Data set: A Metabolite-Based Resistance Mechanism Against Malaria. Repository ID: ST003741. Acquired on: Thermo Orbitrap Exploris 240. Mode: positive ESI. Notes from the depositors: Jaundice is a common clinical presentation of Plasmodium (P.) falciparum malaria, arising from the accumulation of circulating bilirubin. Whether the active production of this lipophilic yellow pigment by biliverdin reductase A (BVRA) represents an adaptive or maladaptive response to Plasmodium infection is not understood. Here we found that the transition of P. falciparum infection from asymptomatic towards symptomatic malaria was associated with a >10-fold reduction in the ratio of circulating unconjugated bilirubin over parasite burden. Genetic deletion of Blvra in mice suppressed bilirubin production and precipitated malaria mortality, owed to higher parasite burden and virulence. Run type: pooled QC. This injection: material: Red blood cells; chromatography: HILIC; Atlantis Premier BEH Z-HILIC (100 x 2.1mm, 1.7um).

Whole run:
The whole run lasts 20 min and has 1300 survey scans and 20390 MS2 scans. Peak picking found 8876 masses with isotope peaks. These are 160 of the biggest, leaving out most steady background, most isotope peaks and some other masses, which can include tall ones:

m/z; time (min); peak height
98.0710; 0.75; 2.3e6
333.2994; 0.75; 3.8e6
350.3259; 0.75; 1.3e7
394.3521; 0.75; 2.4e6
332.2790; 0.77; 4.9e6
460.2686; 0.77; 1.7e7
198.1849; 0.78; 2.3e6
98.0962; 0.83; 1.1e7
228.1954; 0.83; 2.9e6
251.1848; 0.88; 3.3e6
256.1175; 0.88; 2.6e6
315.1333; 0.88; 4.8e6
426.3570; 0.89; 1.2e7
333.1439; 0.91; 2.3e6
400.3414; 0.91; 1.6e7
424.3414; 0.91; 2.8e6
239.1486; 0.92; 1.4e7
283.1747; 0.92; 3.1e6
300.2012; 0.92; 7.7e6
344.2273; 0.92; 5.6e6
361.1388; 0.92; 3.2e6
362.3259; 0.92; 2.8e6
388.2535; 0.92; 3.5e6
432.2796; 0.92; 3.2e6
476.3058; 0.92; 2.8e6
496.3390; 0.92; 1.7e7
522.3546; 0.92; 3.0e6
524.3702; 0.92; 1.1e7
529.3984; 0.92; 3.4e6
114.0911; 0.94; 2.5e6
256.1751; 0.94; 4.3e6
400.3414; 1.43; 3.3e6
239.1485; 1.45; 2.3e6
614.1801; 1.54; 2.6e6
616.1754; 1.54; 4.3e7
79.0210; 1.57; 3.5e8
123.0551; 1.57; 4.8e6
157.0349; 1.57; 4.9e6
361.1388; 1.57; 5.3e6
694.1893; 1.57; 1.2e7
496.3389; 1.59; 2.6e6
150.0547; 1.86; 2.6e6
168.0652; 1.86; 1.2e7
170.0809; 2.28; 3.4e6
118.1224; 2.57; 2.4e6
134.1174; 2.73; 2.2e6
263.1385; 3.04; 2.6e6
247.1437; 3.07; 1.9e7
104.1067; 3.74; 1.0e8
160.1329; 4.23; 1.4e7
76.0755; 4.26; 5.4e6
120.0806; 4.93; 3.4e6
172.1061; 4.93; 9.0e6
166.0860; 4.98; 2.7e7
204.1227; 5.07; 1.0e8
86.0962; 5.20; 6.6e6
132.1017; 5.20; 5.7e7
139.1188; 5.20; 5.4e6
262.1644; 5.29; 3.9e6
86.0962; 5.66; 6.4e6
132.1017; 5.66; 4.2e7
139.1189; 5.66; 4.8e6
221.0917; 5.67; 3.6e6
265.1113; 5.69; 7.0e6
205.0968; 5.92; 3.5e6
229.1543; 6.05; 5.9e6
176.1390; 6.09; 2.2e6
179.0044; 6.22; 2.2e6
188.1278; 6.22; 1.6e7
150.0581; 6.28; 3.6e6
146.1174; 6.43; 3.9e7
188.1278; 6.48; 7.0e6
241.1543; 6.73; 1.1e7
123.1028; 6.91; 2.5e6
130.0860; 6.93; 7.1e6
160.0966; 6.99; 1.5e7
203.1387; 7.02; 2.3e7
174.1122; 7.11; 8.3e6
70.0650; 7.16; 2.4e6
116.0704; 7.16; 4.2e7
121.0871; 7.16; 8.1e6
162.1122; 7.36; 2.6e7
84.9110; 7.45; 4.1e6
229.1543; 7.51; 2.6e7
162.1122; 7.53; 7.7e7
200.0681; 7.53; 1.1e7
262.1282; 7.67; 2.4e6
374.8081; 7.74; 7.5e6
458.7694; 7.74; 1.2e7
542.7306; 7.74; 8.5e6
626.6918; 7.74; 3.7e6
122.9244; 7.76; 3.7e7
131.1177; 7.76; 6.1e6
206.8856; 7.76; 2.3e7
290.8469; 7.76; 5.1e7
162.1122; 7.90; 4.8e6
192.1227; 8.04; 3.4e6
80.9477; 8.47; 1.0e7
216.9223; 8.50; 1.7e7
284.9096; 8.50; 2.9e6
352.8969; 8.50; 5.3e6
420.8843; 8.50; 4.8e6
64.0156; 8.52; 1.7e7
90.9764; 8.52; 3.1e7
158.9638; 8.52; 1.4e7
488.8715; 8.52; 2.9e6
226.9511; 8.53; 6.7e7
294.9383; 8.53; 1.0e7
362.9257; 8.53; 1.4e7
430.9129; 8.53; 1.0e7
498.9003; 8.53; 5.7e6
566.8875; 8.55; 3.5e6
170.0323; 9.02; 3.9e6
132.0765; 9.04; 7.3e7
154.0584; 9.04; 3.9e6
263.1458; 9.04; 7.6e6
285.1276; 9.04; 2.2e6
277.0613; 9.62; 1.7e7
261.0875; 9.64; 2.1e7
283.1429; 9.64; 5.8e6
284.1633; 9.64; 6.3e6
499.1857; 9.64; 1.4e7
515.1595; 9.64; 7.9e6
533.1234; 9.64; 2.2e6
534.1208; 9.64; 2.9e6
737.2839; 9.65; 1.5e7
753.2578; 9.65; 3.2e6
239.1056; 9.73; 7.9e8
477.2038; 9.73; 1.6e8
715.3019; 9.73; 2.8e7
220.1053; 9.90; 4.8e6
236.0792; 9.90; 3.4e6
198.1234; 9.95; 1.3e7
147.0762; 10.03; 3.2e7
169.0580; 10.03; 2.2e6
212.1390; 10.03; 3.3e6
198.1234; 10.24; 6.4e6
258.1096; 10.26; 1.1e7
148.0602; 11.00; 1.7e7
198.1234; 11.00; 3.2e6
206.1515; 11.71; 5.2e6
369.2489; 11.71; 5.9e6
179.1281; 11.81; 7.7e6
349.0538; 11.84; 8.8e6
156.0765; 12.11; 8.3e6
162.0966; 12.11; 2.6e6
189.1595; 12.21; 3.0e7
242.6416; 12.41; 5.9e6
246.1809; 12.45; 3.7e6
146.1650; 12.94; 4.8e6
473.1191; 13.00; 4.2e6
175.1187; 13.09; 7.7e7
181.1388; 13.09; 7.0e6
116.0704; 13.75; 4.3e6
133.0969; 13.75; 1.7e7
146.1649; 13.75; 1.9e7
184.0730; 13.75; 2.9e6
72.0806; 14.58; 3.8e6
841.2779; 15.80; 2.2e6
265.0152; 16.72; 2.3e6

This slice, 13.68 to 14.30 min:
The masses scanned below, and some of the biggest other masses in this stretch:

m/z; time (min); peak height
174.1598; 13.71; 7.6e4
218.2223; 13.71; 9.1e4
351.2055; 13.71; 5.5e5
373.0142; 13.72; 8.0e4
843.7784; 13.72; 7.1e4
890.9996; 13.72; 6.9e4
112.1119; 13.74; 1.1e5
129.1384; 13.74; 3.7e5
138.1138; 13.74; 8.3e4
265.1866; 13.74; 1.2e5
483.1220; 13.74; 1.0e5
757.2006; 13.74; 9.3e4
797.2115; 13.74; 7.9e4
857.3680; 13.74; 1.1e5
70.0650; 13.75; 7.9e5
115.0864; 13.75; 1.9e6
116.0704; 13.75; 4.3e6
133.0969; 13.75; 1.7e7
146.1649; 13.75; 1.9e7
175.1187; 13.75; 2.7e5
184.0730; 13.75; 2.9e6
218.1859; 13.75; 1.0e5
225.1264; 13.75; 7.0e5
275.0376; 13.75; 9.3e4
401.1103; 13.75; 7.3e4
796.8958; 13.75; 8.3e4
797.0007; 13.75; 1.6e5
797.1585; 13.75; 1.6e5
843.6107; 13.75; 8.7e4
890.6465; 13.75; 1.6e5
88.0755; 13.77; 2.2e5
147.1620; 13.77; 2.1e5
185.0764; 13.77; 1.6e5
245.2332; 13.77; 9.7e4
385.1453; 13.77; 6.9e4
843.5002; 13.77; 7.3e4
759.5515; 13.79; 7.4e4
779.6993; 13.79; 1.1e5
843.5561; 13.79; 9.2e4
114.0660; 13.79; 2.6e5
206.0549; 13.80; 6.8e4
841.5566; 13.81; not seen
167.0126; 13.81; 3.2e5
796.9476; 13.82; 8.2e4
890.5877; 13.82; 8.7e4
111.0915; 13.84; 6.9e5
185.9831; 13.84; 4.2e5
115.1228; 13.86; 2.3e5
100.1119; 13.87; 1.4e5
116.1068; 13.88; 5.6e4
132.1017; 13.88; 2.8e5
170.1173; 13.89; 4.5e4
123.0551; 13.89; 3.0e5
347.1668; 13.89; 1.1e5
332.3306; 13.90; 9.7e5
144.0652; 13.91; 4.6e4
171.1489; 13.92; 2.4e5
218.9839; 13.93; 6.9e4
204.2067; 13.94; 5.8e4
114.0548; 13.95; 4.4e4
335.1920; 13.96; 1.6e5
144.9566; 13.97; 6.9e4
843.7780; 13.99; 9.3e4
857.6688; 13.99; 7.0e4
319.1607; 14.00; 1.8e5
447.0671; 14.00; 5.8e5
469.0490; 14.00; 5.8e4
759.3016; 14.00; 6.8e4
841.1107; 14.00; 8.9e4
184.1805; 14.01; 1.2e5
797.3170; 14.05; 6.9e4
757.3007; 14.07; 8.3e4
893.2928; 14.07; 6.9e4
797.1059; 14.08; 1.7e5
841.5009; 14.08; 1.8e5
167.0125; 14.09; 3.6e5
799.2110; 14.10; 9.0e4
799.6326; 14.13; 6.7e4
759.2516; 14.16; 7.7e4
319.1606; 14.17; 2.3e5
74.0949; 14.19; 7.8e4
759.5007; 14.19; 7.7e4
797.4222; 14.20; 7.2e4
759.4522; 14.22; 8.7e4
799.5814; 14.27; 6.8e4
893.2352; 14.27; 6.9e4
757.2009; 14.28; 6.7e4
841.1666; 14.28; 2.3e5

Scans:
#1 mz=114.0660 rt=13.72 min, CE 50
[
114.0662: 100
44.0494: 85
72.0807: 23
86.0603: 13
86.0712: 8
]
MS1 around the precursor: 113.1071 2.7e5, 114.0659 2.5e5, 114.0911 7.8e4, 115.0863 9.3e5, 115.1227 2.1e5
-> [M+H]+ of C4H7N3O, probably Creatinine, CN1CC(=O)NC1=N. Estimated probability 0.87. Class: Carboxylic acids and derivatives.
Candidates for C4H7N3O [M+H]+, with the chance of each:
  Creatinine, CN1CC(=O)NC1=N (0.87)
  none of these (0.13)
Peak assignments:
  114.0662 C4H8N3O+ precursor
  86.0712 C3H8N3+ (loss of CO)
  44.0494 C2H6N+ (loss of C2H2N2O)

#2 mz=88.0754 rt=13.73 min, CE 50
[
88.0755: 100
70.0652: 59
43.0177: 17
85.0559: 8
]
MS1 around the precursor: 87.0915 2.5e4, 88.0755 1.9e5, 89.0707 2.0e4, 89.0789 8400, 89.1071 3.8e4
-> Ion C4H10NO+, likely [M+H]+ of C4H9NO; structure open. Estimated probability 0.83.
Candidates for C4H9NO [M+H]+, with the chance of each:
  2-(1-Aziridinyl)ethanol, OCCN1CC1 (0.32)
  none of these (0.68)
Peak assignments:
  88.0755 C4H10NO+ precursor
  70.0652 C4H8N+ (loss of H2O)
  43.0177 C2H3O+ (loss of C2H7N)

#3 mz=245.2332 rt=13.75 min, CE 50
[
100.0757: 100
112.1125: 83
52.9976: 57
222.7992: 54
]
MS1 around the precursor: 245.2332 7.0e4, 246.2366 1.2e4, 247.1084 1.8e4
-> [M+H]+ of C12H28N4O; best candidate, uncertain: N1-acetylspermine, CC(=O)NCCCNCCCCNCCCN. This scan alone may not settle the call. Estimated probability 0.64.
Candidates for C12H28N4O [M+H]+, with the chance of each:
  N1-acetylspermine, CC(=O)NCCCNCCCCNCCCN (0.64)
  none of these (0.36)
Peak assignments:
  112.1125 C7H14N+
  100.0757 C5H10NO+

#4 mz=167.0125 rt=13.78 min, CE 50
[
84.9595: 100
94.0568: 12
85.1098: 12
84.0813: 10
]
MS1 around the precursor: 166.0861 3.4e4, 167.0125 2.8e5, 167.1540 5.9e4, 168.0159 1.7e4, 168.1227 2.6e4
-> Reads as inorganic or metal-containing ion. This scan alone may not settle the call. Estimated probability 0.78.

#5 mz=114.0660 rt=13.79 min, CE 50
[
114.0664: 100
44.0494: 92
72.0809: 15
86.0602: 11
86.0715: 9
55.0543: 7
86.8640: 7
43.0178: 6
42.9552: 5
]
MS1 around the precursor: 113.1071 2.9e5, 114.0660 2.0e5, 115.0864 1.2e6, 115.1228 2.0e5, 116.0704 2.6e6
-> [M+H]+ of C4H7N3O, probably Creatinine, CN1CC(=O)NC1=N. Estimated probability 0.86. Class: Carboxylic acids and derivatives.
Candidates for C4H7N3O [M+H]+, with the chance of each:
  Creatinine, CN1CC(=O)NC1=N (0.86)
  none of these (0.14)
Peak assignments:
  114.0664 C4H8N3O+ precursor
  86.0715 C3H8N3+ (loss of CO)
  44.0494 C2H6N+ (loss of C2H2N2O)
  43.0178 C2H3O+ (loss of C2H5N3)

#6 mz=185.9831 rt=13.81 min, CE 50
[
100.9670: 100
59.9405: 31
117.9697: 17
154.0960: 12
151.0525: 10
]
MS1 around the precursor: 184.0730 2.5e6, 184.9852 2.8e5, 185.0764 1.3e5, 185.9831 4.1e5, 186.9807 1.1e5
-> Reads as inorganic or metal-containing ion. Estimated probability 0.65.

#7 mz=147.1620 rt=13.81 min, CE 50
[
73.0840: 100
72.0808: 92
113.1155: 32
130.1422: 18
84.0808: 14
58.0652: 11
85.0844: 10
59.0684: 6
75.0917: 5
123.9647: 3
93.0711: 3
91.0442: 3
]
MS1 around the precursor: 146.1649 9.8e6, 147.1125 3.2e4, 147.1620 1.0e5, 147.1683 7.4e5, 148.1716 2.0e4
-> Fragments with one fitting formula: 75.0917 C3H11N2+, 72.0808 C4H10N+, 58.0652 C3H8N+. The spectrum may be mixed.

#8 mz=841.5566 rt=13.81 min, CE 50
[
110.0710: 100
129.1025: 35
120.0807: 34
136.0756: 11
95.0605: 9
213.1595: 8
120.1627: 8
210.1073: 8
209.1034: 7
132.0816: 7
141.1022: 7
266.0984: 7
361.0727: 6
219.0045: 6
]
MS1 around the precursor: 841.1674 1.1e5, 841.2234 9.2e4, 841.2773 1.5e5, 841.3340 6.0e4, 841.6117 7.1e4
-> Fragments with one fitting formula: 141.1022 C7H13N2O+, 136.0756 C8H10NO+, 129.1025 C6H13N2O+, 120.0807 C8H10N+, 110.0710 C5H8N3+, 95.0605 C5H7N2+.

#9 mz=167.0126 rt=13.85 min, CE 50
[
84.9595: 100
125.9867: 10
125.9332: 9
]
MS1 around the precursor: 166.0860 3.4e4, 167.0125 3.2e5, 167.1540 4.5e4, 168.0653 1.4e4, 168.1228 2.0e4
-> Reads as inorganic or metal-containing ion. This scan alone may not settle the call. Estimated probability 0.78.

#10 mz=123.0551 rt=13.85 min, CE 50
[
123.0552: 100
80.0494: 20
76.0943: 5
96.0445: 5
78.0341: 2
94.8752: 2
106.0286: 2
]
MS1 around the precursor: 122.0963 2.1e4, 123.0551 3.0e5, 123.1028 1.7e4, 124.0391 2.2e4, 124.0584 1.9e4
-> [M+H]+ of C6H6N2O; best candidate, uncertain: Nicotinamide, NC(=O)c1cccnc1. Estimated probability 0.70. Class: Pyridines and derivatives.
Candidates for C6H6N2O [M+H]+, with the chance of each:
  Nicotinamide, NC(=O)c1cccnc1 (0.70)
  none of these (0.30)
Peak assignments:
  123.0552 C6H7N2O+ precursor
  106.0286 C6H4NO+ (loss of NH3)
  96.0445 C5H6NO+ (loss of HCN)
  80.0494 C5H6N+ (loss of HNCO)
  78.0341 C5H4N+ (loss of CH3NO)

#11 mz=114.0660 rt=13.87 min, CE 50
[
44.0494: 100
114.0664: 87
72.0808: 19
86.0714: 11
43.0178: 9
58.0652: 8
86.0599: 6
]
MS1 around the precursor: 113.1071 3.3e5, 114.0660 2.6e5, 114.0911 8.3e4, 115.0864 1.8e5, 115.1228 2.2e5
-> [M+H]+ of C4H7N3O, probably Creatinine, CN1CC(=O)NC1=N. Estimated probability 0.87. Class: Carboxylic acids and derivatives.
Candidates for C4H7N3O [M+H]+, with the chance of each:
  Creatinine, CN1CC(=O)NC1=N (0.87)
  none of these (0.13)
Peak assignments:
  114.0664 C4H8N3O+ precursor
  86.0714 C3H8N3+ (loss of CO)
  58.0652 C3H8N+ (loss of CN2O)
  44.0494 C2H6N+ (loss of C2H2N2O)
  43.0178 C2H3O+ (loss of C2H5N3)

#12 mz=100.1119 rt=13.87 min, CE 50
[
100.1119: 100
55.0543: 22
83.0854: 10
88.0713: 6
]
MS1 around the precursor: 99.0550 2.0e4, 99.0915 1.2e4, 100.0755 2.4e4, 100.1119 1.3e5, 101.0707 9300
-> Ion formula C6H14N+; adduct and structure open. Estimated probability 1.00.
Peak assignments:
  100.1119 C6H14N+ precursor
  83.0854 C6H11+ (loss of NH3)
  55.0543 C4H7+ (loss of C2H7N)

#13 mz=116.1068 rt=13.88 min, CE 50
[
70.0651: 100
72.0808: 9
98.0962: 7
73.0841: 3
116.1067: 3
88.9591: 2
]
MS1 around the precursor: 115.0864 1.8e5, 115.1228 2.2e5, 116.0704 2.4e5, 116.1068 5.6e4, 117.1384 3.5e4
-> Ion formula C6H14NO+; adduct and structure open. Estimated probability 1.00.
Peak assignments:
  116.1067 C6H14NO+ precursor
  98.0962 C6H12N+ (loss of H2O)
  72.0808 C4H10N+ (loss of C2H4O)
  70.0651 C4H8N+ (loss of C2H6O)

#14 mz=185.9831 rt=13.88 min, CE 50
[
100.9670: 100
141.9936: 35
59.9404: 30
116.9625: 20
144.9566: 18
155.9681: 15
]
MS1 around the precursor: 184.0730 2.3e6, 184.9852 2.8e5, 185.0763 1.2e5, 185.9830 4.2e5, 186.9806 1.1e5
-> Reads as inorganic or metal-containing ion. Estimated probability 0.80.

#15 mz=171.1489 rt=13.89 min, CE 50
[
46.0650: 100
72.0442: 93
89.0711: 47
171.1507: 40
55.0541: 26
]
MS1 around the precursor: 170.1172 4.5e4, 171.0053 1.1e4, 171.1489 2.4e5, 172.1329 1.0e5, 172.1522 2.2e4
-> Ion C9H19N2O+, likely [M+H]+ of C9H18N2O; structure open. Estimated probability 0.99. Class: Organic carbonic acids and derivatives.
Candidates for C9H18N2O [M+H]+, with the chance of each:
  3-Cyclohexyl-1,1-dimethylurea, CN(C)C(=O)NC1CCCCC1 (0.31)
  none of these (0.69)
Peak assignments:
  171.1507 C9H19N2O+ precursor
  89.0711 C3H9N2O+ (loss of C6H10)
  72.0442 C3H6NO+ (loss of C6H13N)
  55.0541 C4H7+
  46.0650 C2H8N+

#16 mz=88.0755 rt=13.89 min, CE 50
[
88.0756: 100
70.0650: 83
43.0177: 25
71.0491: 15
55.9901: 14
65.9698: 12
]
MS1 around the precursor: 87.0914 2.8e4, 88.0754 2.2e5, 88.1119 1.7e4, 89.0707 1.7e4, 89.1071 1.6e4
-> Ion formula C4H10NO+; adduct and structure open. Estimated probability 1.00.
Peak assignments:
  88.0756 C4H10NO+ precursor
  71.0491 C4H7O+ (loss of NH3)
  70.0650 C4H8N+ (loss of H2O)
  43.0177 C2H3O+ (loss of C2H7N)

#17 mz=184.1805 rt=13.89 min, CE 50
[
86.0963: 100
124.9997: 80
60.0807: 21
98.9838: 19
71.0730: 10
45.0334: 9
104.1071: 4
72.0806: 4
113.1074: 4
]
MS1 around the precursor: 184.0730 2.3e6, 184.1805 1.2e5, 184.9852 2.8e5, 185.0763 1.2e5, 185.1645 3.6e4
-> Best ion formula, uncertain: C10H22N3+. Estimated probability 0.84. The spectrum may be mixed.
Peak assignments:
  113.1074 C6H13N2+ (loss of C4H9N)
  86.0963 C5H12N+ (loss of C5H10N2)
  72.0806 C4H10N+
  60.0807 C3H10N+

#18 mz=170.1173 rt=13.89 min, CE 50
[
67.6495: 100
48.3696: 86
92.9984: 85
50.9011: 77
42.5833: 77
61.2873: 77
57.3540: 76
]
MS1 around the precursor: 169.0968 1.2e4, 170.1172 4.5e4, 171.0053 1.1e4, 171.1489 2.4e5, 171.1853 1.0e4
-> Ion formula C9H16NO2+; adduct and structure open. This scan alone may not settle the call. Much of the strong signal is not assigned to this ion.

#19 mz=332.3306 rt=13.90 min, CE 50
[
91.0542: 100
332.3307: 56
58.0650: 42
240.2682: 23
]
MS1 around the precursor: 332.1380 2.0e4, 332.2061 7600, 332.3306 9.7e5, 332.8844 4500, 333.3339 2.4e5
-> Ion formula C23H42N+; adduct and structure open. Estimated probability 1.00. Class: Benzene and substituted derivatives.
Peak assignments:
  332.3307 C23H42N+ precursor
  240.2682 C16H34N+ (loss of C7H8)
  91.0542 C7H7+
  58.0650 C3H8N+

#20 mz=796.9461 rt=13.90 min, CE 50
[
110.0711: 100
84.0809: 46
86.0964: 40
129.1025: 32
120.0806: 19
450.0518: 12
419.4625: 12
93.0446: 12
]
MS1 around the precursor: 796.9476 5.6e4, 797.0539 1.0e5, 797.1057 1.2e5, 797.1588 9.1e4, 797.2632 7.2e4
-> Fragments with one fitting formula: 129.1025 C6H13N2O+, 120.0806 C8H10N+, 110.0711 C5H8N3+, 93.0446 C5H5N2+, 86.0964 C5H12N+, 84.0809 C5H10N+. The spectrum may be mixed.

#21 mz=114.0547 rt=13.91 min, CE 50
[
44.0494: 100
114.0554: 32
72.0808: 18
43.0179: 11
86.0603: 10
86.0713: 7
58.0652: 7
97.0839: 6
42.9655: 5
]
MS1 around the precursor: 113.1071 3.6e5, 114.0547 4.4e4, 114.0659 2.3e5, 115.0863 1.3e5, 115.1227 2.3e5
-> Ion formula C5H8NO2+; adduct and structure open. Estimated probability 1.00. The spectrum may be mixed.
Candidates, with the chance of each:
  N-acetylalanine, CC(=O)NC(C)C(=O)O as [M+H-H2O]+ (0.27)
  1-methylpyrrole-2,4-diol, Cn1cc(O)cc1O as [M+H]+ (0.04)
  none of these (0.69)
Peak assignments:
  114.0554 C5H8NO2+ precursor
  86.0603 C4H8NO+ (loss of CO)
  58.0652 C3H8N+ (loss of C2O2)
  44.0494 C2H6N+ (loss of C3H2O2)
  43.0179 C2H3O+ (loss of C3H5NO)

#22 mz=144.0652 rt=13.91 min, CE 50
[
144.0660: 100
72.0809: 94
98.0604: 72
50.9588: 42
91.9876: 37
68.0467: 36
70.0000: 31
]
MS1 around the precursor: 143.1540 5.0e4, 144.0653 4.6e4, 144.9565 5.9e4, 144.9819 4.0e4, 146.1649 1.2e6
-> Ion C6H10NO3+, likely [M+H]+ of C6H9NO3; structure open. Estimated probability 0.95.
Candidates for C6H9NO3 [M+H]+, with the chance of each:
  Trimethadione, CN1C(=O)OC(C)(C)C1=O (0.35)
  2-oxa-5-azabicyclo[2.2.1]heptane-6-carboxylic acid, O=C(O)C1NC2COC1C2 (0.03)
  none of these (0.62)
Peak assignments:
  144.0660 C6H10NO3+ precursor
  98.0604 C5H8NO+ (loss of CH2O2)
  72.0809 C4H10N+ (loss of C2O3)

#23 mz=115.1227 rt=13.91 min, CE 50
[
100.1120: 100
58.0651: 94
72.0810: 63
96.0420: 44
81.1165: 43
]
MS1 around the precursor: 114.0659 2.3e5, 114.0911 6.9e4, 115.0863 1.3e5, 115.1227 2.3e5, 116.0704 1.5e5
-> Ion formula C6H15N2+; adduct and structure open.

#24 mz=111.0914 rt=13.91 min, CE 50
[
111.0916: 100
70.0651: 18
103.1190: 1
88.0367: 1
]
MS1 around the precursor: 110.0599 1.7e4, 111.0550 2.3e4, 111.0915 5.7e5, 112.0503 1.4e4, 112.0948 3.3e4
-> Ion formula C6H11N2+; adduct and structure open. Estimated probability 0.99.
Peak assignments:
  111.0916 C6H11N2+ precursor
  70.0651 C4H8N+ (loss of C2H3N)

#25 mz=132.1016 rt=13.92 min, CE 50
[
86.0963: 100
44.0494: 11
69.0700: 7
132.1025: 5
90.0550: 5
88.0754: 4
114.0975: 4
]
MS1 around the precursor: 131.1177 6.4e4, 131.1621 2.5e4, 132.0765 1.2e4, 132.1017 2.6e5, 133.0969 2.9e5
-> Likely Leucine, CC(C)CC(N)C(=O)O or a close isomer (C6H13NO2, [M+H]+). Estimated probability 0.81. Class: Carboxylic acids and derivatives.
Peak assignments:
  132.1025 C6H14NO2+ precursor
  90.0550 C3H8NO2+ (loss of C3H6)
  86.0963 C5H12N+ (loss of CH2O2)
  69.0700 C5H9+ (loss of CH5NO2)
  44.0494 C2H6N+ (loss of C4H8O2)

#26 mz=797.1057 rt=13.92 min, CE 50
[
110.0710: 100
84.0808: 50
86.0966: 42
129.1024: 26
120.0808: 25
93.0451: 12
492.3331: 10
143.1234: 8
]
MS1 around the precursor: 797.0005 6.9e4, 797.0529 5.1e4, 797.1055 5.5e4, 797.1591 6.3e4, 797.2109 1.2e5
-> Fragments with one fitting formula: 129.1024 C6H13N2O+, 120.0808 C8H10N+, 110.0710 C5H8N3+, 93.0451 C5H5N2+, 86.0966 C5H12N+, 84.0808 C5H10N+. The spectrum may be mixed.

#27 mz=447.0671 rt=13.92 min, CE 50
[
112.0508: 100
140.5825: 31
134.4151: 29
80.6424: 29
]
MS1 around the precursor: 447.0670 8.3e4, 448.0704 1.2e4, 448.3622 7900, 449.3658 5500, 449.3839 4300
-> Likely Cdp-ethanolamine, NCCOP(=O)(O)OP(=O)(O)OCC1OC(n2ccc(N)nc2=O)C(O)C1O or a close isomer (C11H20N4O11P2, [M+H]+). This scan alone may not settle the call. Estimated probability 0.77.
Candidates for C11H20N4O11P2 [M+H]+, with the chance of each:
  Cdp-ethanolamine, NCCOP(=O)(O)OP(=O)(O)OCC1OC(n2ccc(N)nc2=O)C(O)C1O (0.42)
  CC(N)OP(=O)(OCC1OC(n2ccc(N)nc2=O)C(O)C1O)OP(=O)(O)O (0.12)
  NCCOP(=O)(OCC1OC(n2ccc(N)nc2=O)C(O)C1O)OP(=O)(O)O (0.05)
  none of these (0.41)
Peak assignments:
  112.0508 C4H6N3O+

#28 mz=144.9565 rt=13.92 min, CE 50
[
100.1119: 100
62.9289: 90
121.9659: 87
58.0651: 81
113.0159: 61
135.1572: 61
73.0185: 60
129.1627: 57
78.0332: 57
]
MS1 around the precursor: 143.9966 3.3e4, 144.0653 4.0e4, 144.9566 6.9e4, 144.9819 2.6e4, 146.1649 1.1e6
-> Reads as inorganic or metal-containing ion. Estimated probability 0.80.

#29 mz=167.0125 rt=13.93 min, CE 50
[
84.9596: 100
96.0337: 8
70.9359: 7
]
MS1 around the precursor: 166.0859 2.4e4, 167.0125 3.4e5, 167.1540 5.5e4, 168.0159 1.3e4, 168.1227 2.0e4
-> Reads as inorganic or metal-containing ion. This scan alone may not settle the call. Estimated probability 0.78.

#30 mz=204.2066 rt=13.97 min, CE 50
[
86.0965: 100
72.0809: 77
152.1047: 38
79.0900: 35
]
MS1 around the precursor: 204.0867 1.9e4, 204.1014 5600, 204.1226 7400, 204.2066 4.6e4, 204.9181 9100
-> Best ion formula, uncertain: C10H26N3O+. Estimated probability 0.51.
Peak assignments:
  86.0965 C5H12N+
  72.0809 C4H10N+

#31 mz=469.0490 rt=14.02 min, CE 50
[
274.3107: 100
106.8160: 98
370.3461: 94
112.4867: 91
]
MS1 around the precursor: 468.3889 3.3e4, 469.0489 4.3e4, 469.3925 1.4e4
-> Appears at about the same time as scan 27, and together they fit one molecule, C11H20N4O11P2, as [M+H]+ there and [M+Na]+ here. The ion is then C11H20N4NaO11P2+.

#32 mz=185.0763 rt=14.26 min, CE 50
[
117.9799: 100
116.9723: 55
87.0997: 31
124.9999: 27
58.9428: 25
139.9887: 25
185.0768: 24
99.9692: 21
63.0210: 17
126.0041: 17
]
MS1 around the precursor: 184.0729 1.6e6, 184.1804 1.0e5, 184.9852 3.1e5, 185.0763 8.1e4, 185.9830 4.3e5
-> Ion formula C5H15NO4P+; adduct and structure open. The selected precursor is its M+1 isotope peak. The spectrum may be mixed.

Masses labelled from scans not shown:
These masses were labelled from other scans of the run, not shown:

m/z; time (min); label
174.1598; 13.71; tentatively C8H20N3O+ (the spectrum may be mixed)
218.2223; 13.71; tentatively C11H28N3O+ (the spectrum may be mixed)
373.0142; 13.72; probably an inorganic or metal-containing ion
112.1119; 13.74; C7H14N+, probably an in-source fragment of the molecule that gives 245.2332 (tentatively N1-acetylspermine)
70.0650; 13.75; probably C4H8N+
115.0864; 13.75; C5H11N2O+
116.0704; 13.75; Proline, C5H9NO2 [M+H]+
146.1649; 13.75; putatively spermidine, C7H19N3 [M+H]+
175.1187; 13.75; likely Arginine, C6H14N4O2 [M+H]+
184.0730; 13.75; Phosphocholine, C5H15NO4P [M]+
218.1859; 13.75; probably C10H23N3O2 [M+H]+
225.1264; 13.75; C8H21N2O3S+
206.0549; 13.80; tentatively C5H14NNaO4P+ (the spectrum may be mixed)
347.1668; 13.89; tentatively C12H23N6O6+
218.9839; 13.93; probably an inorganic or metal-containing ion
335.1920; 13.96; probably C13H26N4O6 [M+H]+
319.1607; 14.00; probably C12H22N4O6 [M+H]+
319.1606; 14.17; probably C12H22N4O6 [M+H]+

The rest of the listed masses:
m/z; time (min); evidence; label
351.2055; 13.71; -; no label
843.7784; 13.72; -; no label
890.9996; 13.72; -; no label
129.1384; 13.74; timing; probably [M+H-NH3]+ of the molecule that gives 146.1649 (putatively spermidine)
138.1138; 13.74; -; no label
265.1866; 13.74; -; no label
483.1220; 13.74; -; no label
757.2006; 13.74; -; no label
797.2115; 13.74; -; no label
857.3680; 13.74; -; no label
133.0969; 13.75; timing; probably [M+NH4]+ of the molecule that gives 116.0704 (Proline)
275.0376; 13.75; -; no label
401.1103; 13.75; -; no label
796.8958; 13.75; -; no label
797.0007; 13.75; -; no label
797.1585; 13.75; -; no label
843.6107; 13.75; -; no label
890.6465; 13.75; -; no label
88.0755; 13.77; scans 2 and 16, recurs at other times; probably C4H9NO [M+H]+ (perhaps background, or a peak's tail)
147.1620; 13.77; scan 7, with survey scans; probably an isotope peak of 146.1649
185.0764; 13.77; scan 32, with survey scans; probably an isotope peak of 184.0730
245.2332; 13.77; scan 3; tentatively N1-acetylspermine, C12H28N4O [M+H]+
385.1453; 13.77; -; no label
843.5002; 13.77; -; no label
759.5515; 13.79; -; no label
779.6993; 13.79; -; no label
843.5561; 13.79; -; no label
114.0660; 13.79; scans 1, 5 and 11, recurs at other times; likely Creatinine, C4H7N3O [M+H]+ (perhaps background, or a peak's tail)
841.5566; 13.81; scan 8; no label
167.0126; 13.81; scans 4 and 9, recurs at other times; probably an inorganic or metal-containing ion (perhaps background, or a peak's tail)
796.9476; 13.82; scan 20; no label
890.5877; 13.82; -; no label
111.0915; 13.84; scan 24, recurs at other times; C6H11N2+ (perhaps background, or a peak's tail)
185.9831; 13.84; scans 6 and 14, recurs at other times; probably an inorganic or metal-containing ion (perhaps background, or a peak's tail)
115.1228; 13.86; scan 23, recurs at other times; probably C6H15N2+ (perhaps background, or a peak's tail)
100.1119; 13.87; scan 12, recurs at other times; C6H14N+ (perhaps background, or a peak's tail)
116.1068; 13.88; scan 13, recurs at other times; C6H14NO+ (perhaps background, or a peak's tail)
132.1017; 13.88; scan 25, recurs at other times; likely Leucine or an isomer, C6H13NO2 [M+H]+ (perhaps background, or a peak's tail)
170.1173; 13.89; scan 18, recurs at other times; probably C9H16NO2+ (the spectrum may be mixed) (perhaps background, or a peak's tail)
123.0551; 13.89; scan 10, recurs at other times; tentatively Nicotinamide, C6H6N2O [M+H]+ (perhaps background, or a peak's tail)
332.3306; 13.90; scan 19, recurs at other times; C23H42N+ (perhaps background, or a peak's tail)
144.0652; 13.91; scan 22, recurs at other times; probably C6H9NO3 [M+H]+ (perhaps background, or a peak's tail)
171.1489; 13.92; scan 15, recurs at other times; probably C9H18N2O [M+H]+ (perhaps background, or a peak's tail)
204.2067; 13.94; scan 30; tentatively C10H26N3O+
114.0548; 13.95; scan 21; C5H8NO2+ (the spectrum may be mixed)
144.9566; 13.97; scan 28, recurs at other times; probably an inorganic or metal-containing ion (perhaps background, or a peak's tail)
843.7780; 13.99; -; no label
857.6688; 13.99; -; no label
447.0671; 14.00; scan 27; likely Cdp-ethanolamine or an isomer, C11H20N4O11P2 [M+H]+
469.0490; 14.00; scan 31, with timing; probably [M+Na]+ of the molecule that gives 447.0671 (likely Cdp-ethanolamine or an isomer)
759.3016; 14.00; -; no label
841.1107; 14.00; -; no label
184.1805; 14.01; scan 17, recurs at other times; tentatively C10H22N3+ (the spectrum may be mixed) (perhaps background, or a peak's tail)
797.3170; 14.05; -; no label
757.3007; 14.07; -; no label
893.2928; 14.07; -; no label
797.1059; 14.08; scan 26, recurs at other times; no label (perhaps background, or a peak's tail)
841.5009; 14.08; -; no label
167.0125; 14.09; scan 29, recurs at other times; probably an inorganic or metal-containing ion (perhaps background, or a peak's tail)
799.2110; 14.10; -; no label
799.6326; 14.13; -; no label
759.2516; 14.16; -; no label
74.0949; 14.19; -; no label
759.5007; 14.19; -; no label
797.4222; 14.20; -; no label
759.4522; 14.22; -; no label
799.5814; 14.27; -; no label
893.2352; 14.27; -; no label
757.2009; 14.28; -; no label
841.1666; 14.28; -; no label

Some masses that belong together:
- At 13.75 min, 2 masses probably come from one molecule, putatively spermidine (C7H19N3): 146.1649 [M+H]+ and 129.1384 [M+H-NH3]+.
- At 13.75 min, 2 masses probably come from one molecule, Proline (C5H9NO2): 116.0704 [M+H]+ and 133.0969 [M+NH4]+.
- At 13.77 min, 2 masses probably come from one molecule, tentatively N1-acetylspermine (C12H28N4O): 245.2332 [M+H]+ and 112.1119 fragment.
- At 14.00 min, 2 masses probably come from one molecule, likely Cdp-ethanolamine or an isomer (C11H20N4O11P2): 447.0671 [M+H]+ and 469.0490 [M+Na]+.